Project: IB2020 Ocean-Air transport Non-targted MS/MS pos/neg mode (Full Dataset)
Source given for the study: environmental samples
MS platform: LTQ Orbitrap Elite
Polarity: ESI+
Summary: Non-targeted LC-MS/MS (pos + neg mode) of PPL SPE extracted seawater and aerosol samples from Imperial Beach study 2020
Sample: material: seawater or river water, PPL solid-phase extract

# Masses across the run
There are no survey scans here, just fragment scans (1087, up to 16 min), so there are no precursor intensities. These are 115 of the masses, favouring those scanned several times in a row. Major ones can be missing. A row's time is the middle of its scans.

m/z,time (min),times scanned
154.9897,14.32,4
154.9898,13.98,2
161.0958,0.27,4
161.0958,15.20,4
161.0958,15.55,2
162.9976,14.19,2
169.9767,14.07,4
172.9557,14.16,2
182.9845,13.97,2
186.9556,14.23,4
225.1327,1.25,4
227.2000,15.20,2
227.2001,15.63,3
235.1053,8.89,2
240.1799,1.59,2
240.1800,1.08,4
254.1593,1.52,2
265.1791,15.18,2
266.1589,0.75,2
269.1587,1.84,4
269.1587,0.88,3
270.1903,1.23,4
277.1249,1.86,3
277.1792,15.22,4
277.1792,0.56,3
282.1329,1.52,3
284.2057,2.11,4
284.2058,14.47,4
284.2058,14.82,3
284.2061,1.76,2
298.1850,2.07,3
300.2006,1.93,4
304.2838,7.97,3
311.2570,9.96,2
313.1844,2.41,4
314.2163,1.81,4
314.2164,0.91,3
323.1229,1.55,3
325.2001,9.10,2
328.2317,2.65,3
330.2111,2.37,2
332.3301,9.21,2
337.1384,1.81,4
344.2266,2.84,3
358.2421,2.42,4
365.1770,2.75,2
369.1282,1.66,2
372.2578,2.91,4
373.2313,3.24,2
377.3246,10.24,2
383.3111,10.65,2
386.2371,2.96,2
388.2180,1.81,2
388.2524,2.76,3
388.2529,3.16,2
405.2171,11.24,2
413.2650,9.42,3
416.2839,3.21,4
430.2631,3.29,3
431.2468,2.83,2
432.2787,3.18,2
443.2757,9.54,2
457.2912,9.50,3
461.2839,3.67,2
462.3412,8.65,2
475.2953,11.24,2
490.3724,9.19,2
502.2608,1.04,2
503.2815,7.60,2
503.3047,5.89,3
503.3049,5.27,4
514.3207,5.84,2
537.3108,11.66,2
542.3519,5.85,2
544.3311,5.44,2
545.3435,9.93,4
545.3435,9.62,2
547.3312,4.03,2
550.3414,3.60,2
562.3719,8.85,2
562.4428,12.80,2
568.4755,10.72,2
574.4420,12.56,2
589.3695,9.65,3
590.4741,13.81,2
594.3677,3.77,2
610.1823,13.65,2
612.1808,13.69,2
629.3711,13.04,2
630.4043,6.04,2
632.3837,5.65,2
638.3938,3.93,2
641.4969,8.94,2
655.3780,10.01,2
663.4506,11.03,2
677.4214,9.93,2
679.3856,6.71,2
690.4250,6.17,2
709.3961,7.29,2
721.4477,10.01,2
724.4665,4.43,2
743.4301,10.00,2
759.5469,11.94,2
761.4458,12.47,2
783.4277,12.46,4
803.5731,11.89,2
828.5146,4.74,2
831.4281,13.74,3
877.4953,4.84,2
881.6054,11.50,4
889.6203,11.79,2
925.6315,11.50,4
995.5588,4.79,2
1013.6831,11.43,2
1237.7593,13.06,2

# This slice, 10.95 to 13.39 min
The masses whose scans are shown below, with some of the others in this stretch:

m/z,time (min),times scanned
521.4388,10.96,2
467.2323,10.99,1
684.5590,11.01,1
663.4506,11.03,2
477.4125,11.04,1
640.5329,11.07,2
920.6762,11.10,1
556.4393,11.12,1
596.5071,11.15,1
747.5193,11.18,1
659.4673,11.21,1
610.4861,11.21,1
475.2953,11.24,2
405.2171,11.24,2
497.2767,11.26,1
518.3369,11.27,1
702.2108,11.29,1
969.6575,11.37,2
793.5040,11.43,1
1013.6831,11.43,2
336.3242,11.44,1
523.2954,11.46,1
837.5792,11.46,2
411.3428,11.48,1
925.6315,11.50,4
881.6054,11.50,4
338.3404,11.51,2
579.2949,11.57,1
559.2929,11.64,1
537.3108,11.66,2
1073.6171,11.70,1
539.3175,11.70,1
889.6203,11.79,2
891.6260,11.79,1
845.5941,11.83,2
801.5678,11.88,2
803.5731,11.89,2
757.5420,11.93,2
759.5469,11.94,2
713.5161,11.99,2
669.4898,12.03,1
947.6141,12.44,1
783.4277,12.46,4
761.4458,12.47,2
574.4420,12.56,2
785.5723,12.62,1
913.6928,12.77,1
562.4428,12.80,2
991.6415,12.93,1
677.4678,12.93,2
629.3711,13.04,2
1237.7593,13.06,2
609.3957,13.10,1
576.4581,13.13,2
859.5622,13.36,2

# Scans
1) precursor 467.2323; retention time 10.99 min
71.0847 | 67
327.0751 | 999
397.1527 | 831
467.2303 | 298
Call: Best ion formula, uncertain: C28H36O4P+.
Peak formulas, by exact mass: 71.0847 = C5H11+ | 327.0751 = C18H16O4P+ | 397.1527 = C23H26O4P+ (C5H10 lost) | 467.2303 = precursor

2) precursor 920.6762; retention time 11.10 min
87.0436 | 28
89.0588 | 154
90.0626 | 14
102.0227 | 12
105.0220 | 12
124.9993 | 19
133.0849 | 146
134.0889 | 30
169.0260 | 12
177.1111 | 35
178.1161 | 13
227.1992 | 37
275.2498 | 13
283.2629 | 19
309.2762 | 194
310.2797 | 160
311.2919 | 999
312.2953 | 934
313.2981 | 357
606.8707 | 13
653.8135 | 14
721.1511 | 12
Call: [M+NH4]+ of C46H92O16; a weak lead is CCCCCCCCCCCCCCCCCC(=O)OCCOCCOCCOCCOCCOCCOCCOCCOCCOCCOCCOCCOCCOCCO or something close to it. The selected precursor is its M+2 isotope peak.

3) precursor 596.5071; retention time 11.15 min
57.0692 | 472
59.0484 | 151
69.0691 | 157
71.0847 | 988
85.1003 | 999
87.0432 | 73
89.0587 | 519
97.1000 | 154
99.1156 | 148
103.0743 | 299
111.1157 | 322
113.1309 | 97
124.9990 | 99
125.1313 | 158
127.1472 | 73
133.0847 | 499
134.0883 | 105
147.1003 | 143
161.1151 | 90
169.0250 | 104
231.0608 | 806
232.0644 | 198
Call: [M+NH4]+ of C32H66O8; a weak lead is CCCCCCCCCCCCCOCC(C)OCC(C)OCC(C)OCC(C)OCC(C)OCCOCCO or something close to it. Likely class: Organooxygen compounds.
Ranked candidates for C32H66O8 [M+NH4]+: CCCCCCCCCCCCCOCC(C)OCC(C)OCC(C)OCC(C)OCC(C)OCCOCCO: 0.25 | CCCCCCCCCCCCCCOCC(C)OCC(C)OCC(C)OCC(C)OCCOCCOCCO: 0.03 | something else: 0.72
Peak formulas, by exact mass: 57.0692 = C4H9+ | 59.0484 = C3H7O+ | 69.0691 = C5H9+ | 71.0847 = C5H11+ | 85.1003 = C6H13+ | 87.0432 = C4H7O2+ | 97.1000 = C7H13+ | 99.1156 = C7H15+ | 103.0743 = C5H11O2+ | 111.1157 = C8H15+ | 113.1309 = C8H17+ | 125.1313 = C9H17+ | 127.1472 = C9H19+ | 147.1003 = C7H15O3+ | 161.1151 = C8H17O3+

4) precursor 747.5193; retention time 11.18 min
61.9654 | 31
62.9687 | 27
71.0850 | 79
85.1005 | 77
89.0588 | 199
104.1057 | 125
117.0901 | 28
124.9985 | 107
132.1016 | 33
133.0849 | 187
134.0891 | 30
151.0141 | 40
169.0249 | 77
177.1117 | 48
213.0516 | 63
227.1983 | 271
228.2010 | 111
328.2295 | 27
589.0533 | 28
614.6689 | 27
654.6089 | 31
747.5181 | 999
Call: Likely formula C38H76O12 ([M+Na]+, ion C38H76NaO12+). This ion alone may not settle the call.
Peak formulas, by exact mass: 71.0850 = C5H11+ | 85.1005 = C6H13+ | 89.0588 = C4H9O2+ | 117.0901 = C6H13O2+ | 133.0849 = C6H13O3+ | 177.1117 = C8H17O4+ | 227.1983 = C14H27O2+ | 747.5181 = precursor

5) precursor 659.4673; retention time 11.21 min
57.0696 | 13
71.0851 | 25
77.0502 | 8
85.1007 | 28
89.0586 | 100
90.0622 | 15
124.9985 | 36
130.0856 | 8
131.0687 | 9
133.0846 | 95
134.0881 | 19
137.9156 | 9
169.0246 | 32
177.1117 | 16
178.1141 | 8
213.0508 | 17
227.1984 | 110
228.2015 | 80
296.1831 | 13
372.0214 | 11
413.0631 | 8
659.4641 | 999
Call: [M+Na]+ of C34H68O10; a weak lead is CCCCCCCCCCCCCCCCCC(=O)OCCOCCOCCOCCOCCOCCOCCOCCO or something close to it. Likely class: Fatty Acyls. This ion alone may not settle the call.
Peak formulas, by exact mass: 57.0696 = C4H9+ | 71.0851 = C5H11+ | 85.1007 = C6H13+ | 131.0687 = C6H11O3+ | 227.1984 = C14H27O2+ | 659.4641 = precursor

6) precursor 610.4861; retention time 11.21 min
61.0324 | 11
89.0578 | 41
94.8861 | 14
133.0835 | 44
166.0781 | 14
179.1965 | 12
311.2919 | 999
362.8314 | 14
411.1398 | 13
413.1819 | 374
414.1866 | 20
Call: Likely formula C32H64O9 ([M+NH4]+, ion C32H68NO9+). A better scan would help confirm this.
Ranked candidates for C32H64O9 [M+NH4]+: CCCCCCCCCCCCCCCCCC(=O)OCCOCCOCCOCCOCCOCCOCCO: 0.38 | something else: 0.62
Peak formulas, by exact mass: 311.2919 = C20H39O2+

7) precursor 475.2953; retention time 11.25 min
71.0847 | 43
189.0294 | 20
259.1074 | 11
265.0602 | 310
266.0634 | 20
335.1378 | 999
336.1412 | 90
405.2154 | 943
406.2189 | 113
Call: Best ion formula, uncertain: C28H44O4P+. Likely class: Organic phosphoric acids and derivatives.
Peak formulas, by exact mass: 71.0847 = C5H11+ | 265.0602 = C13H14O4P+ | 335.1378 = C18H24O4P+ | 405.2154 = C23H34O4P+ (C5H10 lost)

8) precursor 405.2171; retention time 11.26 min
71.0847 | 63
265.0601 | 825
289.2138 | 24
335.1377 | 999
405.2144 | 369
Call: Likely formula C23H33O4P ([M+H]+, ion C23H34O4P+).
Ranked candidates for C23H33O4P [M+H]+: CCC(C)(C)c1ccc(OP(=O)(OC)Oc2ccc(C(C)(C)CC)cc2)cc1 (in silico): 0.17 | something else: 0.83
Peak formulas, by exact mass: 71.0847 = C5H11+ | 265.0601 = C13H14O4P+ | 335.1377 = C18H24O4P+ (C5H10 lost) | 405.2144 = precursor

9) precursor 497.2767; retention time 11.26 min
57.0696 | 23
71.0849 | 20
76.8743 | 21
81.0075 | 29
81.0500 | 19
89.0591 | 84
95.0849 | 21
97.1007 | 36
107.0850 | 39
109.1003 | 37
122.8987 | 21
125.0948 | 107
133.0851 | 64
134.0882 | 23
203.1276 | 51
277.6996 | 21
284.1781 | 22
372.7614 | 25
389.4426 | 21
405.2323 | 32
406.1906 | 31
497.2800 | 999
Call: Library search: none. No confident formula. By mass alone: 133.0851 C6H13O3+, 109.1003 C8H13+, 107.0850 C8H11+, 97.1007 C7H13+, 95.0849 C7H11+, 89.0591 C4H9O2+, 71.0849 C5H11+, 57.0696 C4H9+.

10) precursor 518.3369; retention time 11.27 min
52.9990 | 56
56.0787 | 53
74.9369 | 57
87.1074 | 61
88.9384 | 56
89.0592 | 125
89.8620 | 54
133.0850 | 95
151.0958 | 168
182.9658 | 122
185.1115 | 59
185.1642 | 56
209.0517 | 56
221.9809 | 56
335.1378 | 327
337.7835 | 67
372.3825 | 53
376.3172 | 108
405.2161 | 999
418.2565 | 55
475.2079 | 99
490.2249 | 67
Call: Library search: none. No confident formula. By mass alone: 133.0850 C6H13O3+, 89.0592 C4H9O2+.

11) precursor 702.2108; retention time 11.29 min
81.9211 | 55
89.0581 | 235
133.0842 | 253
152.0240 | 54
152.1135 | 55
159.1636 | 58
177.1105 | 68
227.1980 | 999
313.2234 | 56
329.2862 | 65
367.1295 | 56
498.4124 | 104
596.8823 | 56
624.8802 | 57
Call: Reads as siloxane background ion. A better scan would help confirm this.

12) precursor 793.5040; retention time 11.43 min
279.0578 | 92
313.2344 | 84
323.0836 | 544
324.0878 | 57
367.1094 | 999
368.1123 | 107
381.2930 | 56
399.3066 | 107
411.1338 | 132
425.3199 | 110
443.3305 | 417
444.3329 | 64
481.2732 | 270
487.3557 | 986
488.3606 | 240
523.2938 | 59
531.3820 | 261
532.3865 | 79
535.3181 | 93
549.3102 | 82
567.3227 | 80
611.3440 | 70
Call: Likely formula C42H74O12 ([M+Na]+, ion C42H74NaO12+). A better scan would help confirm this.
Peak formulas, by exact mass: 313.2344 = C18H33O4+ | 381.2930 = C21H42NaO4+ | 425.3199 = C23H46NaO5+ | 443.3305 = C23H48NaO6+ | 481.2732 = C24H42NaO8+ | 487.3557 = C25H52NaO7+ | 531.3820 = C27H56NaO8+ | 535.3181 = C28H48NaO8+

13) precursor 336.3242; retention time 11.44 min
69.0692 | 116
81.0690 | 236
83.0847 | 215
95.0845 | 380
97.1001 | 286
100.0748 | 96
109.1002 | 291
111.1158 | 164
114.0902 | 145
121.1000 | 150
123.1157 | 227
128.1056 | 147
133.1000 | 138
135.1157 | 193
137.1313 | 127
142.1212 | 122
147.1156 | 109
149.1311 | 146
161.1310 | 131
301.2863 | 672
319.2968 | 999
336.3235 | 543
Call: A weak lead: FA 22:2 amide, C22H41NO, [M+H]+.
Peak formulas, by exact mass: 69.0692 = C5H9+ | 81.0690 = C6H9+ | 83.0847 = C6H11+ | 95.0845 = C7H11+ | 97.1001 = C7H13+ | 100.0748 = C5H10NO+ | 109.1002 = C8H13+ | 111.1158 = C8H15+ | 114.0902 = C6H12NO+ | 121.1000 = C9H13+ | 123.1157 = C9H15+ | 128.1056 = C7H14NO+ | 133.1000 = C10H13+ | 135.1157 = C10H15+ | 137.1313 = C10H17+ | 142.1212 = C8H16NO+ | 147.1156 = C11H15+ | 149.1311 = C11H17+ | 161.1310 = C12H17+ | 301.2863 = C22H37+ (H2O + NH3 lost) | 319.2968 = C22H39O+ (NH3 lost) | 336.3235 = precursor

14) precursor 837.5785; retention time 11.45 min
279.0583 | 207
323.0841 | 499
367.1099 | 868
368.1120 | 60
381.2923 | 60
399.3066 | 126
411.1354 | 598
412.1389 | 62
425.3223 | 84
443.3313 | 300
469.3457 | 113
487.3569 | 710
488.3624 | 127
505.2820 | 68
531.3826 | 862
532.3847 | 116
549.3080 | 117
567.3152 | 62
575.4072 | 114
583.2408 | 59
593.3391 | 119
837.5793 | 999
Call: Best ion formula, uncertain: C42H87NaO12P+.
Ranked candidates for C42H87O12P [M+Na]+: CCCCCCCCCCCCCOCCOCCOCCOCCOP(=O)(O)OCCOCCOCCOCCOCCCCCCCCCCCCC (in silico): 0.10 | CCCCCCCCCCCCCOCCOCCOCCOCCOCCOP(=O)(O)OCCOCCOCCOCCCCCCCCCCCCC (in silico): 0.03 | something else: 0.87
Peak formulas, by exact mass: 279.0583 = C8H17NaO7P+ | 469.3457 = C25H50NaO6+ | 487.3569 = C25H52NaO7+ | 531.3826 = C27H56NaO8+ | 575.4072 = C29H60NaO9+ | 593.3391 = C27H55NaO10P+ | 837.5793 = precursor

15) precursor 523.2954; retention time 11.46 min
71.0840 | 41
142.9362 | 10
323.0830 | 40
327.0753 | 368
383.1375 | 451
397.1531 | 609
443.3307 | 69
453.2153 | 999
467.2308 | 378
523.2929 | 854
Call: Best ion formula, uncertain: C32H44O4P+.
Ranked candidates for C32H43O4P [M+H]+: CCC(C)(C)c1ccc(OP(=O)(Oc2ccc(C(C)(C)C)cc2)Oc2ccc(C(C)(C)CC)cc2)cc1 (in silico): 0.12 | something else: 0.88
Peak formulas, by exact mass: 327.0753 = C18H16O4P+ | 383.1375 = C22H24O4P+ | 397.1531 = C23H26O4P+ | 453.2153 = C27H34O4P+ (C5H10 lost) | 467.2308 = C28H36O4P+ (C4H8 lost) | 523.2929 = precursor

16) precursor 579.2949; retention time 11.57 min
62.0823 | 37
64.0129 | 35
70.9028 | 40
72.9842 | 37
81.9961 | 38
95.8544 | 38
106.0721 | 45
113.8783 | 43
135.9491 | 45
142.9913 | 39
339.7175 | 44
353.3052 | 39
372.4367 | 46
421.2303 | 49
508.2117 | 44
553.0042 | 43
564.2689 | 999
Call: Best ion formula, uncertain: C35H39N4O4+. A better scan would help confirm this.
Ranked candidates for C35H38N4O4 [M+H]+: CCC1=C(C)C2=NC1=CC1=C(C)C3=C(O)CC(=C4NC(=C(C)C5=NC(=C2)C(C(C)=O)=C5C)C(C)C4CCC(=O)OC)C3=N1: 0.09 | CCC(O)=C1C2=NC(=C1C)C=C1NC(=C3CC(=O)C4=C(C)C(=CC5=NC(=C2)C(C)=C5CC)N=C34)C(CCC(=O)OC)C1C: 0.06 | something else: 0.85
Peak formulas, by exact mass: 564.2689 = C34H36N4O4+•

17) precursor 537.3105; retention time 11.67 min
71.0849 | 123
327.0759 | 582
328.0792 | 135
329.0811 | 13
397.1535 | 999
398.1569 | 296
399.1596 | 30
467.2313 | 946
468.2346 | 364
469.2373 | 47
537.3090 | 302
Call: [M+H]+ of C33H45O4P; a weak lead is tris[4-(2-methylbutan-2-yl)phenyl] phosphate, CCC(C)(C)c1ccc(OP(=O)(Oc2ccc(C(C)(C)CC)cc2)Oc2ccc(C(C)(C)CC)cc2)cc1 or something close to it.
Ranked candidates for C33H45O4P [M+H]+: tris[4-(2-methylbutan-2-yl)phenyl] phosphate, CCC(C)(C)c1ccc(OP(=O)(Oc2ccc(C(C)(C)CC)cc2)Oc2ccc(C(C)(C)CC)cc2)cc1: 0.42 | tris[2-(2-methylbutan-2-yl)phenyl] phosphate, CCC(C)(C)c1ccccc1OP(=O)(Oc1ccccc1C(C)(C)CC)Oc1ccccc1C(C)(C)CC: 0.10 | something else: 0.48
Peak formulas, by exact mass: 71.0849 = C5H11+ | 327.0759 = C18H16O4P+ | 397.1535 = C23H26O4P+ | 467.2313 = C28H36O4P+ (C5H10 lost) | 537.3090 = precursor

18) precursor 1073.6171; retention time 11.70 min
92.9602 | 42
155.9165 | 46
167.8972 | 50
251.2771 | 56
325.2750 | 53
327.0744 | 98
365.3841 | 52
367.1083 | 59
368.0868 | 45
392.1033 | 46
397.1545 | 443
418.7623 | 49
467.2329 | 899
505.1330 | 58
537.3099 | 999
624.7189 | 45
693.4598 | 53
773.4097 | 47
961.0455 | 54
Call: Appears at about the same time as scan 17, and together they fit one molecule, C33H45O4P, as [M+H]+ there and [2M+H]+ here. So this ion is probably C66H91O8P2+.

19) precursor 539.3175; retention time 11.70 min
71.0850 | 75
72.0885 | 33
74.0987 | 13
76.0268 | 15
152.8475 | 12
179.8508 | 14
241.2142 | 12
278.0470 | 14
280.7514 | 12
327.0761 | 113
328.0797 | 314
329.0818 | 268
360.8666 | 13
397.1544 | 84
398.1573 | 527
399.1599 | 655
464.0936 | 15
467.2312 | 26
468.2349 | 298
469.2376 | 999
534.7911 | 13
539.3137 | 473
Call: Best ion formula, uncertain: C33H46O4P+. The selected precursor is its M+2 isotope peak.

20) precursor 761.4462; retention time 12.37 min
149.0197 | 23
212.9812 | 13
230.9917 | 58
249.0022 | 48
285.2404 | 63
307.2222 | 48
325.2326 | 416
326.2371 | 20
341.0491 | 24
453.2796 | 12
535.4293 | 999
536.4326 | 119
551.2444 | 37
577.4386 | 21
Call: A weak lead: SQDG 28:0, C37H70O12S, [M+Na]+.
Peak formulas, by exact mass: 285.2404 = C17H33O3+ | 307.2222 = C17H32NaO3+ | 325.2326 = C17H34NaO4+

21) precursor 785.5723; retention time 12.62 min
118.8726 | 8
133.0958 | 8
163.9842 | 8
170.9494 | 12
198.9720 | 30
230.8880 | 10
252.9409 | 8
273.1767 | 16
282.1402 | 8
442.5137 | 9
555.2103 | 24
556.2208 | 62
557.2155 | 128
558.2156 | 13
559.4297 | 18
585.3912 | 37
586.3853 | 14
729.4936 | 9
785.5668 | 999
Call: The ion is C42H82NaO11+. This ion alone may not settle the call.

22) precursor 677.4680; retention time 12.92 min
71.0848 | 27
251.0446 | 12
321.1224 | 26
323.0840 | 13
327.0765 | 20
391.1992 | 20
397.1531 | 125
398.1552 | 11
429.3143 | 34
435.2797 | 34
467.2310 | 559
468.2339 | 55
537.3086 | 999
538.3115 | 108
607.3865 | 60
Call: Best ion formula, uncertain: C43H66O4P+.
Ranked candidates for C43H65O4P [M+H]+: CCC(C)(C)c1ccc(OP(=O)(Oc2ccc(C(C)(C)CC)cc2C(C)(C)CC)Oc2ccc(C(C)(C)CC)cc2C(C)(C)CC)cc1 (in silico): 0.17 | something else: 0.83
Peak formulas, by exact mass: 397.1531 = C23H26O4P+ | 467.2310 = C28H36O4P+ | 537.3086 = C33H46O4P+ | 607.3865 = C38H56O4P+ (C5H10 lost)

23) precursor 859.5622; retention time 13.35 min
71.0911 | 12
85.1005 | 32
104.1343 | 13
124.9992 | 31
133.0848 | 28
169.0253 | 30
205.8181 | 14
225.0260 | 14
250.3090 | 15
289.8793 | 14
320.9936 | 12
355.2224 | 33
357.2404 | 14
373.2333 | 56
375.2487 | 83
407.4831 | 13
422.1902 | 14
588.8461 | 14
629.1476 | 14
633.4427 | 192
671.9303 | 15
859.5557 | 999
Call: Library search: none. No confident formula. By mass alone: 133.0848 C6H13O3+, 85.1005 C6H13+.

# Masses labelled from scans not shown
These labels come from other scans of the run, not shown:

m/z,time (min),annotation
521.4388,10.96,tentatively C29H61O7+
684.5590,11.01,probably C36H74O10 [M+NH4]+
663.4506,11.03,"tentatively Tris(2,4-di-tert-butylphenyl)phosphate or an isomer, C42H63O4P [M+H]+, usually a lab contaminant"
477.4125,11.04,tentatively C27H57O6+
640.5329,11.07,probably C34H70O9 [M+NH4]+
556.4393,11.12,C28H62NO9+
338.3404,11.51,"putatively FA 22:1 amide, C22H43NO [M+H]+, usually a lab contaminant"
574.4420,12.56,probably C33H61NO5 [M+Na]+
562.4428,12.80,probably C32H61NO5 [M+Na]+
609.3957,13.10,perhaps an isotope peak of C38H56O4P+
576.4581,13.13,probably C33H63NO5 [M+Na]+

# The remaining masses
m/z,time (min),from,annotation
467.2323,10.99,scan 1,tentatively C28H36O4P+
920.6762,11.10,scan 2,perhaps an isotope peak of C46H96NO16+
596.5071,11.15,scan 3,"tentatively CCCCCCCCCCCCCOCC(C)OCC(C)OCC(C)OCC(C)OCC(C)OCCOCCO or an isomer, C32H66O8 [M+NH4]+, usually a lab contaminant"
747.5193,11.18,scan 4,probably C38H76O12 [M+Na]+
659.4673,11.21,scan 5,"tentatively CCCCCCCCCCCCCCCCCC(=O)OCCOCCOCCOCCOCCOCCOCCOCCO or an isomer, C34H68O10 [M+Na]+, usually a lab contaminant"
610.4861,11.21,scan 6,probably C32H64O9 [M+NH4]+
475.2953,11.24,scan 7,tentatively C28H44O4P+
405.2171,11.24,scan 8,probably C23H33O4P [M+H]+
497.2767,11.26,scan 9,unknown
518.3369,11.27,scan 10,unknown
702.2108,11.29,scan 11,probably a siloxane background ion
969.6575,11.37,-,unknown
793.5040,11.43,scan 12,probably C42H74O12 [M+Na]+
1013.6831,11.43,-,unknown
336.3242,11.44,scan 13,"tentatively FA 22:2 amide, C22H41NO [M+H]+, usually a lab contaminant"
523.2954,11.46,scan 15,tentatively C32H44O4P+
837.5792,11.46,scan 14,tentatively C42H87NaO12P+
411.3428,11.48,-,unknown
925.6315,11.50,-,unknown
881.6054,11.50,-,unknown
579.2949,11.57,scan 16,tentatively C35H39N4O4+
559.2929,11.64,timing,"probably [M+Na]+ of the molecule that gives 537.3108 (tentatively tris[4-(2-methylbutan-2-yl)phenyl] phosphate or an isomer), usually a lab contaminant"
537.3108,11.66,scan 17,"tentatively tris[4-(2-methylbutan-2-yl)phenyl] phosphate or an isomer, C33H45O4P [M+H]+, usually a lab contaminant"
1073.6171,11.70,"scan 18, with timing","probably [2M+H]+ of the molecule that gives 537.3108 (tentatively tris[4-(2-methylbutan-2-yl)phenyl] phosphate or an isomer), usually a lab contaminant"
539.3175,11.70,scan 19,perhaps an isotope peak of C33H46O4P+
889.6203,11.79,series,"probably an ethoxylated polymer, one of a series with steps of C2H4O"
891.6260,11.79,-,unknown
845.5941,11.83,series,"probably an ethoxylated polymer, one of a series with steps of C2H4O"
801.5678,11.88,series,"probably an ethoxylated polymer, one of a series with steps of C2H4O"
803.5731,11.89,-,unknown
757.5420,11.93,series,"probably an ethoxylated polymer, one of a series with steps of C2H4O"
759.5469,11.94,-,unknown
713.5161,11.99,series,"probably an ethoxylated polymer, one of a series with steps of C2H4O"
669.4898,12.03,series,"probably an ethoxylated polymer, one of a series with steps of C2H4O"
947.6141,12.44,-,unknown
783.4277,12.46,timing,probably [M+2Na-H]+ of the molecule that gives 761.4458 (tentatively SQDG 28:0)
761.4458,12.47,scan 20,"tentatively SQDG 28:0, C37H70O12S [M+Na]+"
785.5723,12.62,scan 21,probably C42H82NaO11+
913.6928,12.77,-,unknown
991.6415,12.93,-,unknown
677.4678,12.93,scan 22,tentatively C43H66O4P+
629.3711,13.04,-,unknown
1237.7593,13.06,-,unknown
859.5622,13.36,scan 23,unknown

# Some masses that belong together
- At 11.66 min, 3 masses probably come from one molecule, tentatively tris[4-(2-methylbutan-2-yl)phenyl] phosphate or an isomer (C33H45O4P), usually a lab contaminant: 537.3108 [M+H]+, 559.2929 [M+Na]+ and 1073.6171 [2M+H]+.
- At 12.47 min, 2 masses probably come from one molecule, tentatively SQDG 28:0 (C37H70O12S): 761.4458 [M+Na]+ and 783.4277 [M+2Na-H]+.